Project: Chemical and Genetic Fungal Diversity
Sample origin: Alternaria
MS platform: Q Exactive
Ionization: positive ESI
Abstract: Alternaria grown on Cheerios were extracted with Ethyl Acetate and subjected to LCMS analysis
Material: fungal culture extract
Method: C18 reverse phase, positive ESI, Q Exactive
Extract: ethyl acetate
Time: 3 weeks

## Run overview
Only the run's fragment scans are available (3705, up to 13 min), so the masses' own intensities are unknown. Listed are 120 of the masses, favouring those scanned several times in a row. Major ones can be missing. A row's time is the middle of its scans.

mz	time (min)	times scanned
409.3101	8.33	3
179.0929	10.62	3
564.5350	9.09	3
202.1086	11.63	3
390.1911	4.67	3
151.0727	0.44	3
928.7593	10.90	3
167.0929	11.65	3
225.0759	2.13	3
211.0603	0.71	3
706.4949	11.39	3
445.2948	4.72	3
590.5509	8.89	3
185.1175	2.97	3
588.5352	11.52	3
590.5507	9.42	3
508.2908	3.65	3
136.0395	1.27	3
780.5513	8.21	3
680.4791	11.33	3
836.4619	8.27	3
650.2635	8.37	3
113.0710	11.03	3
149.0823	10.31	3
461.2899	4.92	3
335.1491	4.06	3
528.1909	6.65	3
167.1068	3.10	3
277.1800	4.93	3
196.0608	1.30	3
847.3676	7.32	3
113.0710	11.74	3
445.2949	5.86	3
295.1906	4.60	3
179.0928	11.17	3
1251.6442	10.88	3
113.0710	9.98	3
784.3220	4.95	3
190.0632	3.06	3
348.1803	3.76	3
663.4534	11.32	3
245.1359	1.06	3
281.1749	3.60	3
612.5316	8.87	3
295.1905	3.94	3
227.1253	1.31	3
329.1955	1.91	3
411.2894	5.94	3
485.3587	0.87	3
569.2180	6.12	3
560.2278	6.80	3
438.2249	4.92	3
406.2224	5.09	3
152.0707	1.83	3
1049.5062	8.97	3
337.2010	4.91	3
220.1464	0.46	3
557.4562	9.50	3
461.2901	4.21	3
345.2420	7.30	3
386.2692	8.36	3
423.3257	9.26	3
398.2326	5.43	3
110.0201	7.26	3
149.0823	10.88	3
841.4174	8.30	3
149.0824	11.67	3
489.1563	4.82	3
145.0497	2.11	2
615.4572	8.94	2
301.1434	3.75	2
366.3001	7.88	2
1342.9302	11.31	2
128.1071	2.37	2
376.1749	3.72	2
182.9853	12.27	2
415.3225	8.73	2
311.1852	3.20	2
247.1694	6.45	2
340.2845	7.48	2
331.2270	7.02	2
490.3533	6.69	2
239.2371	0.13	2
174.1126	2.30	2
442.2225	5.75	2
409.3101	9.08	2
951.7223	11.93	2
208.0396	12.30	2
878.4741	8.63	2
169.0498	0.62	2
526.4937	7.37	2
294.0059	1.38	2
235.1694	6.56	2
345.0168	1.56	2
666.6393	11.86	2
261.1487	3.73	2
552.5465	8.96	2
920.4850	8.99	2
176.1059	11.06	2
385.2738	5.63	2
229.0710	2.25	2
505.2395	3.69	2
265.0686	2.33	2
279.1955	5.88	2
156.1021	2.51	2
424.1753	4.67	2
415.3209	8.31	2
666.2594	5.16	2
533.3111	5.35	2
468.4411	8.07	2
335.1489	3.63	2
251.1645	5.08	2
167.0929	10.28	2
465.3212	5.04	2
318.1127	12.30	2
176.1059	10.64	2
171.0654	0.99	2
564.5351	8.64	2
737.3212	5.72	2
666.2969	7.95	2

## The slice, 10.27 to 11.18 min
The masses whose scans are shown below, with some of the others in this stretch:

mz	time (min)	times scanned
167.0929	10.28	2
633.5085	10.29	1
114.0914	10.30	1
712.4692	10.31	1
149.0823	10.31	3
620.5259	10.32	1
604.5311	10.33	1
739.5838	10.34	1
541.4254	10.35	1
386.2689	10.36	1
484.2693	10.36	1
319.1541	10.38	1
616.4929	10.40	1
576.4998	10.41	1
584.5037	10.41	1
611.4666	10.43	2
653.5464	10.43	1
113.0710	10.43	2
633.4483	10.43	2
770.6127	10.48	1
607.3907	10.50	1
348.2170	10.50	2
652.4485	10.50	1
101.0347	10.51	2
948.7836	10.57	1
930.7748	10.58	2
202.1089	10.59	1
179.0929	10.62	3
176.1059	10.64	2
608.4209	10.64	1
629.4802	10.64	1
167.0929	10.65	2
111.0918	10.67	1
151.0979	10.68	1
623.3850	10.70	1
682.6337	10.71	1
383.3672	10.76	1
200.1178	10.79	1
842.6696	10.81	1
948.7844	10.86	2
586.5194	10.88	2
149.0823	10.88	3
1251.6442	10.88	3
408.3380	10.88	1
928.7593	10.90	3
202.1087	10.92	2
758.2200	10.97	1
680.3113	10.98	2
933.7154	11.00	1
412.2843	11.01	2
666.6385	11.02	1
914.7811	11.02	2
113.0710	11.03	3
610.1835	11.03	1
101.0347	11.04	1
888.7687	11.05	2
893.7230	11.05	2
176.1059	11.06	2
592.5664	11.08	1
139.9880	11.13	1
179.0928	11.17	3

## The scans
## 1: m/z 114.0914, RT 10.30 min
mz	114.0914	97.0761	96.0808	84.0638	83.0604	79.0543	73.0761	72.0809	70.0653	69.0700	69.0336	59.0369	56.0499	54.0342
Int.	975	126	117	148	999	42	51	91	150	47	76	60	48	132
Composition C6H12NO+; not identified further.

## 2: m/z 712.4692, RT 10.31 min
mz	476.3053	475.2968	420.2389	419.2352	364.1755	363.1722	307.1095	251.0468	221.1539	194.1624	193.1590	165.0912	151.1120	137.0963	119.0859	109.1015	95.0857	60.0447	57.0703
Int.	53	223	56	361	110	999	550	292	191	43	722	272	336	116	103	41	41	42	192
Small ions: 165.0912 C10H13O2+, 151.1120 C10H15O+, 137.0963 C9H13O+, 119.0859 C9H11+, 57.0703 C4H9+. Tentative formulas, best first: C42H67NO6P+, score 0.14. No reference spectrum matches.

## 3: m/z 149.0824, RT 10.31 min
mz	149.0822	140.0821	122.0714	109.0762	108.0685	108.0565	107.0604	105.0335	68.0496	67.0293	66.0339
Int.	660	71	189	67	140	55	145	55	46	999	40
Ion C7H9N4+, likely [M+H]+ of C7H8N4; structure open. (p = 0.80).
Peak assignments: m/z 66.0339 C4H4N+ (loss of C3H5N3); m/z 67.0293 C3H3N2+ (loss of C4H6N2); m/z 68.0496 C4H6N+ (loss of C3H3N3); m/z 107.0604 C6H7N2+ (loss of CH2N2); m/z 108.0565 C5H6N3+ (loss of C2H3N); m/z 108.0685 C6H8N2+•; m/z 109.0762 C6H9N2+ (loss of CN2); m/z 122.0714 C6H8N3+ (loss of HCN); m/z 149.0822 C7H9N4+ precursor
Candidates for C7H8N4 [M+H]+, with the chance of each: (4,6-Dimethylpyrimidin-2-yl)cyanamide, Cc1cc(C)nc(NC#N)n1, p=0.18; (2,6-dimethylpyrimidin-4-yl)cyanamide, Cc1cc(NC#N)nc(C)n1, p=0.10; 5,7-dimethyl-[1,2,4]triazolo[1,5-a]pyrimidine, Cc1cc(C)n2ncnc2n1, p=0.06; not listed, p=0.66

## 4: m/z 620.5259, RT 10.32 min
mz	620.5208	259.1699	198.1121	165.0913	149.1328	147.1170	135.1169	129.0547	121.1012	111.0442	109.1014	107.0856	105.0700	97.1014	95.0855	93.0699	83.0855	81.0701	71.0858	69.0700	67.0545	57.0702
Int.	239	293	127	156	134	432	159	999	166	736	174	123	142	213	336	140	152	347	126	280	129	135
Ion formula probably C38H70NO5+. A better scan would help confirm this. (p = 0.79).
Peak assignments: m/z 57.0702 C4H9+; m/z 67.0545 C5H7+; m/z 69.0700 C5H9+; m/z 71.0858 C5H11+; m/z 81.0701 C6H9+; m/z 83.0855 C6H11+; m/z 93.0699 C7H9+; m/z 95.0855 C7H11+; m/z 97.1014 C7H13+; m/z 105.0700 C8H9+; m/z 107.0856 C8H11+; m/z 109.1014 C8H13+; m/z 111.0442 C6H7O2+; m/z 121.1012 C9H13+; m/z 129.0547 C6H9O3+; m/z 135.1169 C10H15+; m/z 147.1170 C11H15+; m/z 149.1328 C11H17+; m/z 165.0913 C10H13O2+; m/z 198.1121 C10H16NO3+; m/z 259.1699 C17H23O2+; m/z 620.5208 C38H70NO5+ precursor

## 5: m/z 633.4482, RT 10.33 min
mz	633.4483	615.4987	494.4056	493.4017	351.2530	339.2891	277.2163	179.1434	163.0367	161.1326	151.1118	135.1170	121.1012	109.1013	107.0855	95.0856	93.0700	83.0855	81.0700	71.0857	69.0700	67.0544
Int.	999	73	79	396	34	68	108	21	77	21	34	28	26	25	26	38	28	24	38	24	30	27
Ion formula probably C39H62NaO5+. A better scan would help confirm this. (p = 0.73).
Peak assignments: m/z 67.0544 C5H7+; m/z 69.0700 C5H9+; m/z 71.0857 C5H11+; m/z 81.0700 C6H9+; m/z 83.0855 C6H11+; m/z 93.0700 C7H9+; m/z 95.0856 C7H11+; m/z 107.0855 C8H11+; m/z 109.1013 C8H13+; m/z 121.1012 C9H13+; m/z 135.1170 C10H15+; m/z 151.1118 C10H15O+; m/z 161.1326 C12H17+; m/z 163.0367 C7H8NaO3+; m/z 179.1434 C12H19O+; m/z 277.2163 C18H29O2+; m/z 339.2891 C21H39O3+; m/z 351.2530 C21H35O4+; m/z 493.4017 C32H54NaO2+; m/z 633.4483 C39H62NaO5+ precursor

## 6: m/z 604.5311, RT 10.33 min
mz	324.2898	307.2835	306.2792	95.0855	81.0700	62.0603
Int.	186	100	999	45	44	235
Ion formula probably C38H70NO4+. A better scan would help confirm this. (p = 0.90).
Peak assignments: m/z 62.0603 C2H8NO+; m/z 81.0700 C6H9+; m/z 95.0855 C7H11+; m/z 306.2792 C20H36NO+; m/z 324.2898 C20H38NO2+

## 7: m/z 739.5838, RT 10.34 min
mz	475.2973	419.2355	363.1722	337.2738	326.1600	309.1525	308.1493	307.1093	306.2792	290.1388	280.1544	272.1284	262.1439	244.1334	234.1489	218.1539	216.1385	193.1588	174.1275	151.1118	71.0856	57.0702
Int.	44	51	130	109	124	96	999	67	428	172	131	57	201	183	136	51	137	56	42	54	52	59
Small ions: 151.1118 C10H15O+, 71.0856 C5H11+, 57.0702 C4H9+. No confident formula. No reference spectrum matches.

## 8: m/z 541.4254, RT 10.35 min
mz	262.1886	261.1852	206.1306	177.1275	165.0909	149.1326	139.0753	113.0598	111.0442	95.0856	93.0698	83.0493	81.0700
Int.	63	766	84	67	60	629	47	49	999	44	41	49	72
Ion formula probably C35H57O4+. (p = 0.69).
Peak assignments: m/z 81.0700 C6H9+; m/z 83.0493 C5H7O+; m/z 93.0698 C7H9+; m/z 95.0856 C7H11+; m/z 111.0442 C6H7O2+; m/z 113.0598 C6H9O2+; m/z 139.0753 C8H11O2+; m/z 149.1326 C11H17+; m/z 165.0909 C10H13O2+; m/z 177.1275 C12H17O+; m/z 261.1852 C17H25O2+

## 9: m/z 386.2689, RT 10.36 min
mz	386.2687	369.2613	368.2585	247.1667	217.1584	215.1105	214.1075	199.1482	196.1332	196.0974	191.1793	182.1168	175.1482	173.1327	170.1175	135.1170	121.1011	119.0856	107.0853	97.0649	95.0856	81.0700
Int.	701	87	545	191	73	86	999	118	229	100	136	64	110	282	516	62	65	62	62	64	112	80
Ion C24H36NO3+, likely [M+H]+ of C24H35NO3; structure open. (p = 0.91).
Peak assignments: m/z 81.0700 C6H9+; m/z 95.0856 C7H11+; m/z 97.0649 C6H9O+; m/z 107.0853 C8H11+; m/z 119.0856 C9H11+; m/z 121.1011 C9H13+; m/z 135.1170 C10H15+; m/z 170.1175 C9H16NO2+; m/z 173.1327 C13H17+; m/z 175.1482 C13H19+; m/z 182.1168 C10H16NO2+; m/z 191.1793 C14H23+; m/z 196.0974 C10H14NO3+; m/z 196.1332 C11H18NO2+; m/z 199.1482 C15H19+; m/z 217.1584 C15H21O+; m/z 368.2585 C24H34NO2+ (loss of H2O); m/z 386.2687 C24H36NO3+ precursor

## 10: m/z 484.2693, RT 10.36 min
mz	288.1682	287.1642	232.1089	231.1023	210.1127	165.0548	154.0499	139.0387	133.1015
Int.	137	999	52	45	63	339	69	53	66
Tentative formulas, best first: C28H38NO6+, score 0.84. If C28H38NO6+: peaks explained: 287.1642 C18H23O3+, 231.1023 C14H15O3+, 210.1127 C11H16NO3+, 165.0548 C9H9O3+, 154.0499 C7H8NO3+, 139.0387 C7H7O3+, 133.1015 C10H13+. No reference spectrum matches.

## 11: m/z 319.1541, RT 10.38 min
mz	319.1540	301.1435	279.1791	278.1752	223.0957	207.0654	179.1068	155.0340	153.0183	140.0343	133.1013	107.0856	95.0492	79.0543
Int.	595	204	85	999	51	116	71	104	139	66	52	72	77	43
Ion C18H23O5+, likely [M+H]+ of C18H22O5; structure open.

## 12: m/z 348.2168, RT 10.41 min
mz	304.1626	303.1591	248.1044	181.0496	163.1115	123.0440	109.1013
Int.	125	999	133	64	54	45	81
Ion formula probably C20H30NO4+. (p = 0.59).
Peak assignments: m/z 109.1013 C8H13+; m/z 123.0440 C7H7O2+; m/z 163.1115 C11H15O+; m/z 181.0496 C9H9O4+; m/z 248.1044 C14H16O4+•; m/z 303.1591 C18H23O4+ (loss of C2H7N)

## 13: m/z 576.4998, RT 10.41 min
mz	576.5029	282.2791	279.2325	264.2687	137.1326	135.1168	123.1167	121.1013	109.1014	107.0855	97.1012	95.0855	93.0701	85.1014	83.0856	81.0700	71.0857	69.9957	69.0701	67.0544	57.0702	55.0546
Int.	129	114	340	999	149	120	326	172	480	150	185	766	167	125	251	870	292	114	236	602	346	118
Ion formula probably C36H66NO4+. (p = 0.81).
Peak assignments: m/z 55.0546 C4H7+; m/z 57.0702 C4H9+; m/z 67.0544 C5H7+; m/z 69.0701 C5H9+; m/z 71.0857 C5H11+; m/z 81.0700 C6H9+; m/z 83.0856 C6H11+; m/z 85.1014 C6H13+; m/z 93.0701 C7H9+; m/z 95.0855 C7H11+; m/z 97.1012 C7H13+; m/z 107.0855 C8H11+; m/z 109.1014 C8H13+; m/z 121.1013 C9H13+; m/z 123.1167 C9H15+; m/z 135.1168 C10H15+; m/z 137.1326 C10H17+; m/z 264.2687 C18H34N+; m/z 279.2325 C18H31O2+; m/z 282.2791 C18H36NO+; m/z 576.5029 C36H66NO4+ precursor

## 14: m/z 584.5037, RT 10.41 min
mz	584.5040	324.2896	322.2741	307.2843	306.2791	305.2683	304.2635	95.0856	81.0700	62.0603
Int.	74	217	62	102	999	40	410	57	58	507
Ion C38H66NO3+, likely [M+H]+ of C38H65NO3; structure open. (p = 0.71).
Peak assignments: m/z 62.0603 C2H8NO+; m/z 81.0700 C6H9+; m/z 95.0856 C7H11+; m/z 304.2635 C20H34NO+; m/z 306.2791 C20H36NO+; m/z 322.2741 C20H36NO2+; m/z 324.2896 C20H38NO2+; m/z 584.5040 C38H66NO3+ precursor
Candidates for C38H65NO3 [M+H]+, with the chance of each: CCC=CCC=CCC=CCCCCCCCC(=O)OCCNC(=O)CCCCCCCC=CCC=CCCCCC (in silico), p=0.10; CCC=CCC=CCC=CCCCCCCCC(=O)N(CCO)C(=O)CCCCCCCC=CCC=CCCCCC (in silico), p=0.05; not listed, p=0.85

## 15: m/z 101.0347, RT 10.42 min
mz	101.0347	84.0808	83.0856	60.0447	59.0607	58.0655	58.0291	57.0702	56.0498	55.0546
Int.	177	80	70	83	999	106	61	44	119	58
Ion C3H5N2O2+, likely [M+H]+ of C3H4N2O2; structure open. Much of the strong signal is not assigned to this ion.

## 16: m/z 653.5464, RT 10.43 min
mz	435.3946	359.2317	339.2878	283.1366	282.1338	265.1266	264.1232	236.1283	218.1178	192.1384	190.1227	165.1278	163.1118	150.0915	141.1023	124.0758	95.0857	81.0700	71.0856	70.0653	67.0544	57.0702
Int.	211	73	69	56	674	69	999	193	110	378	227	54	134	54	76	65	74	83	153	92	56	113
Tentative formulas, best first: C38H73N2O6+, score 0.73. If C38H73N2O6+: assigned ions: 435.3946 C27H51N2O2+, 282.1338 C14H20NO5+, 264.1232 C14H18NO4+, 236.1283 C13H18NO3+, 218.1178 C13H16NO2+, 192.1384 C12H18NO+, 190.1227 C12H16NO+, 165.1278 C11H17O+, 163.1118 C11H15O+, 150.0915 C9H12NO+, 141.1023 C7H13N2O+, 124.0758 C7H10NO+, 95.0857 C7H11+, 81.0700 C6H9+, 71.0856 C5H11+, 70.0653 C4H8N+, 67.0544 C5H7+, 57.0702 C4H9+. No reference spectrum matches.

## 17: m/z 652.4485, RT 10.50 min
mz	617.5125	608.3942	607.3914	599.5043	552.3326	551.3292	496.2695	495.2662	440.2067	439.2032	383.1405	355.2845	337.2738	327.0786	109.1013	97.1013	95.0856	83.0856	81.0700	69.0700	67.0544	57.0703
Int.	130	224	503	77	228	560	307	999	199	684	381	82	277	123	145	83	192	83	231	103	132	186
Neutral losses: C2H7N to 607.3914. Small ions: 109.1013 C8H13+, 97.1013 C7H13+, 95.0856 C7H11+, 83.0856 C6H11+, 81.0700 C6H9+, 69.0700 C5H9+, 67.0544 C5H7+, 57.0703 C4H9+. No confident formula. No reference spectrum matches.

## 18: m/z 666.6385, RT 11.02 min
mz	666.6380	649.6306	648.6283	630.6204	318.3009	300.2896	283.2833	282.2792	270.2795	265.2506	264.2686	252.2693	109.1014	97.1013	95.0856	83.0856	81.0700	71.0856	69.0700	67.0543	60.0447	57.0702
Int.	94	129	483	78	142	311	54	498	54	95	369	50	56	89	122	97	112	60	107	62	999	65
A weak lead: Cer 42:1;O3, C42H83NO4, [M+H]+. (p = 0.54).
Peak assignments: m/z 57.0702 C4H9+; m/z 60.0447 C2H6NO+; m/z 67.0543 C5H7+; m/z 69.0700 C5H9+; m/z 71.0856 C5H11+; m/z 81.0700 C6H9+; m/z 83.0856 C6H11+; m/z 95.0856 C7H11+; m/z 97.1013 C7H13+; m/z 109.1014 C8H13+; m/z 252.2693 C17H34N+; m/z 264.2686 C18H34N+; m/z 270.2795 C17H36NO+; m/z 282.2792 C18H36NO+; m/z 300.2896 C18H38NO2+; m/z 318.3009 C18H40NO3+; m/z 630.6204 C42H80NO2+ (loss of 2 H2O); m/z 648.6283 C42H82NO3+ (loss of H2O); m/z 666.6380 C42H84NO4+ precursor

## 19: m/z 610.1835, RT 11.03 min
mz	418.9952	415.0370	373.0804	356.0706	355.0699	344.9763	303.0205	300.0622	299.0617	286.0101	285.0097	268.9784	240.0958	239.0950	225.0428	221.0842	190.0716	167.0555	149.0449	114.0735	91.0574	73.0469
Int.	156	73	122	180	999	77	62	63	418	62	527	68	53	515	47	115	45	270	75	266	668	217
Likely siloxane background ion. (p = 0.95)

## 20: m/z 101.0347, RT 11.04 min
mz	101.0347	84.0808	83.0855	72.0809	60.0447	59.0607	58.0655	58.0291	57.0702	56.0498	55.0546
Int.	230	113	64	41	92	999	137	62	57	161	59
Ion C3H5N2O2+, likely [M+H]+ of C3H4N2O2; structure open. Much of the strong signal is not assigned to this ion.

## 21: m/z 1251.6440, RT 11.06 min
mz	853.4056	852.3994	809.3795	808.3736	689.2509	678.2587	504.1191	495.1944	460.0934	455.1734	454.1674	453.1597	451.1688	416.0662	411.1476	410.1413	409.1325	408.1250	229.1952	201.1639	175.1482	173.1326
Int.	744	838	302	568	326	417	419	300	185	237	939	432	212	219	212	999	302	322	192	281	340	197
Small ions: 173.1326 C13H17+. No confident formula. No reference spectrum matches.

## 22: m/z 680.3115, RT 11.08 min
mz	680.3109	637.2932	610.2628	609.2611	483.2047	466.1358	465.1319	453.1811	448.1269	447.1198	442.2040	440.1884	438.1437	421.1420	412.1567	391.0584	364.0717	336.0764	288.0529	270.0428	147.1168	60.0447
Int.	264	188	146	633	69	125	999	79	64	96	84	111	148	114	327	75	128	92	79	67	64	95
Small ions: 147.1168 C11H15+, 60.0447 C2H6NO+. No confident formula. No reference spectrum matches.

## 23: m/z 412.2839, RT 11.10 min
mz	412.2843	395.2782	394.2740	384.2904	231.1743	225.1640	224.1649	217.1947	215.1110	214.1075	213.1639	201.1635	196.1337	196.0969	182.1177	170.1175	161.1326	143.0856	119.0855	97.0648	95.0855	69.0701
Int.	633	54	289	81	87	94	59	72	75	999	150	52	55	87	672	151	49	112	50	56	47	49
Composition C26H38NO3+; not identified further. (p = 0.99). Class: Prenol lipids.
Peak assignments: m/z 69.0701 C5H9+; m/z 95.0855 C7H11+; m/z 97.0648 C6H9O+; m/z 119.0855 C9H11+; m/z 143.0856 C11H11+; m/z 161.1326 C12H17+; m/z 170.1175 C9H16NO2+; m/z 182.1177 C10H16NO2+; m/z 196.0969 C10H14NO3+; m/z 196.1337 C11H18NO2+; m/z 201.1635 C15H21+; m/z 213.1639 C16H21+; m/z 217.1947 C16H25+; m/z 224.1649 C13H22NO2+; m/z 225.1640 C17H21+; m/z 231.1743 C16H23O+; m/z 384.2904 C25H38NO2+ (loss of CO); m/z 394.2740 C26H36NO2+ (loss of H2O); m/z 412.2843 C26H38NO3+ precursor

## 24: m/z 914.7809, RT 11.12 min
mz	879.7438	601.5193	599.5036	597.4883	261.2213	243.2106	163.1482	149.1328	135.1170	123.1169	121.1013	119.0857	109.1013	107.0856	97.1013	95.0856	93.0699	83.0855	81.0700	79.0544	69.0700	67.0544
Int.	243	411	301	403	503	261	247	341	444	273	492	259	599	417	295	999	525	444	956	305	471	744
Ion C57H104NO7+, likely [M+NH4]+ of C57H100O7; structure open. (p = 0.96). Class: Glycerolipids.
Peak assignments: m/z 67.0544 C5H7+; m/z 69.0700 C5H9+; m/z 79.0544 C6H7+; m/z 81.0700 C6H9+; m/z 83.0855 C6H11+; m/z 93.0699 C7H9+; m/z 95.0856 C7H11+; m/z 97.1013 C7H13+; m/z 107.0856 C8H11+; m/z 109.1013 C8H13+; m/z 119.0857 C9H11+; m/z 121.1013 C9H13+; m/z 123.1169 C9H15+; m/z 135.1170 C10H15+; m/z 149.1328 C11H17+; m/z 163.1482 C12H19+; m/z 243.2106 C18H27+; m/z 261.2213 C18H29O+; m/z 597.4883 C39H65O4+; m/z 599.5036 C39H67O4+; m/z 601.5193 C39H69O4+; m/z 879.7438 C57H99O6+ (loss of H2O + NH3)

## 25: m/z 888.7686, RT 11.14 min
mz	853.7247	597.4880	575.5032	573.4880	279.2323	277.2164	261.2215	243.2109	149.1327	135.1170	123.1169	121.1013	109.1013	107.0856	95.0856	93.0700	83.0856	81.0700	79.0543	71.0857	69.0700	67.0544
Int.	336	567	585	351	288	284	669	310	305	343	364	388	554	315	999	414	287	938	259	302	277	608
Ion formula probably C55H102NO7+.
Peak assignments: m/z 67.0544 C5H7+; m/z 69.0700 C5H9+; m/z 71.0857 C5H11+; m/z 79.0543 C6H7+; m/z 81.0700 C6H9+; m/z 83.0856 C6H11+; m/z 93.0700 C7H9+; m/z 95.0856 C7H11+; m/z 107.0856 C8H11+; m/z 109.1013 C8H13+; m/z 121.1013 C9H13+; m/z 123.1169 C9H15+; m/z 135.1170 C10H15+; m/z 149.1327 C11H17+; m/z 243.2109 C18H27+; m/z 261.2215 C18H29O+; m/z 277.2164 C18H29O2+; m/z 279.2323 C18H31O2+; m/z 573.4880 C37H65O4+; m/z 575.5032 C37H67O4+

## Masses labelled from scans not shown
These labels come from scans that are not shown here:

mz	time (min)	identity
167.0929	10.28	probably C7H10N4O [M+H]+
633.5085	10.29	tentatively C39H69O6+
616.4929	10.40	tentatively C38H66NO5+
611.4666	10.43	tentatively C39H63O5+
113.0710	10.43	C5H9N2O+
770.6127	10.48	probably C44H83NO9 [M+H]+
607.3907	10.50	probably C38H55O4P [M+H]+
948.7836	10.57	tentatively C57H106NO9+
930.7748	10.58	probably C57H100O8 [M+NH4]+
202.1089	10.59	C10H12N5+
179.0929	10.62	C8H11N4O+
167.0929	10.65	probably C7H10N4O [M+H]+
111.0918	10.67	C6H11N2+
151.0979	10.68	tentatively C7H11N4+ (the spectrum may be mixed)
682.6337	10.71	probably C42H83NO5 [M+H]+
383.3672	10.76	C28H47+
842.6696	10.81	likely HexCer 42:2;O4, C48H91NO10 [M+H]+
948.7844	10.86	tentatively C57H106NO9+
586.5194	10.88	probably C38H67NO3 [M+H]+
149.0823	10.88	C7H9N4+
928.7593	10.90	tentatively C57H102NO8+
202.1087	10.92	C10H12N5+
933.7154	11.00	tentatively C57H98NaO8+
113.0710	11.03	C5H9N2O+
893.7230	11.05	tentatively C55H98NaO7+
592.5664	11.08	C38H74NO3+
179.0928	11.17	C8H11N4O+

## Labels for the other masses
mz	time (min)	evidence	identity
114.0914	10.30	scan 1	probably C6H12NO+
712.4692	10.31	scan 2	unknown
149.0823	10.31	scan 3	probably C7H8N4 [M+H]+
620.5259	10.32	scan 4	tentatively C38H70NO5+
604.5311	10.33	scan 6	tentatively C38H70NO4+
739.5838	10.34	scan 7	unknown
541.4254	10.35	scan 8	tentatively C35H57O4+
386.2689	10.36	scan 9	probably C24H35NO3 [M+H]+
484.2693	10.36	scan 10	unknown
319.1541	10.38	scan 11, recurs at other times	probably C18H22O5 [M+H]+ (perhaps background, or a peak's tail)
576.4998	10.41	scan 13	tentatively C36H66NO4+
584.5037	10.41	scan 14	probably C38H65NO3 [M+H]+
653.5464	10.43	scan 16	unknown
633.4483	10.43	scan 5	tentatively C39H62NaO5+
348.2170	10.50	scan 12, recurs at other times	tentatively C20H30NO4+ (perhaps background, or a peak's tail)
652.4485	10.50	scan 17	unknown
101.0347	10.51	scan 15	probably C3H4N2O2 [M+H]+ (the spectrum may be mixed)
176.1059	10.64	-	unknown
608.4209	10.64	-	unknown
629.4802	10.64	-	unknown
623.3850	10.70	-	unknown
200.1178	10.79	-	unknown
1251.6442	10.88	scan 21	unknown
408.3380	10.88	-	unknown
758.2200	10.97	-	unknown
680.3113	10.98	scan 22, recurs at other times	unknown (perhaps background, or a peak's tail)
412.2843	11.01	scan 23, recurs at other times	C26H38NO3+ (perhaps background, or a peak's tail)
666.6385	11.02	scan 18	tentatively Cer 42:1;O3, C42H83NO4 [M+H]+
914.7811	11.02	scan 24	probably C57H100O7 [M+NH4]+
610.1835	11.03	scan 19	probably a siloxane background ion
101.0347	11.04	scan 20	probably C3H4N2O2 [M+H]+ (the spectrum may be mixed)
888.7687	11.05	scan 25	tentatively C55H102NO7+
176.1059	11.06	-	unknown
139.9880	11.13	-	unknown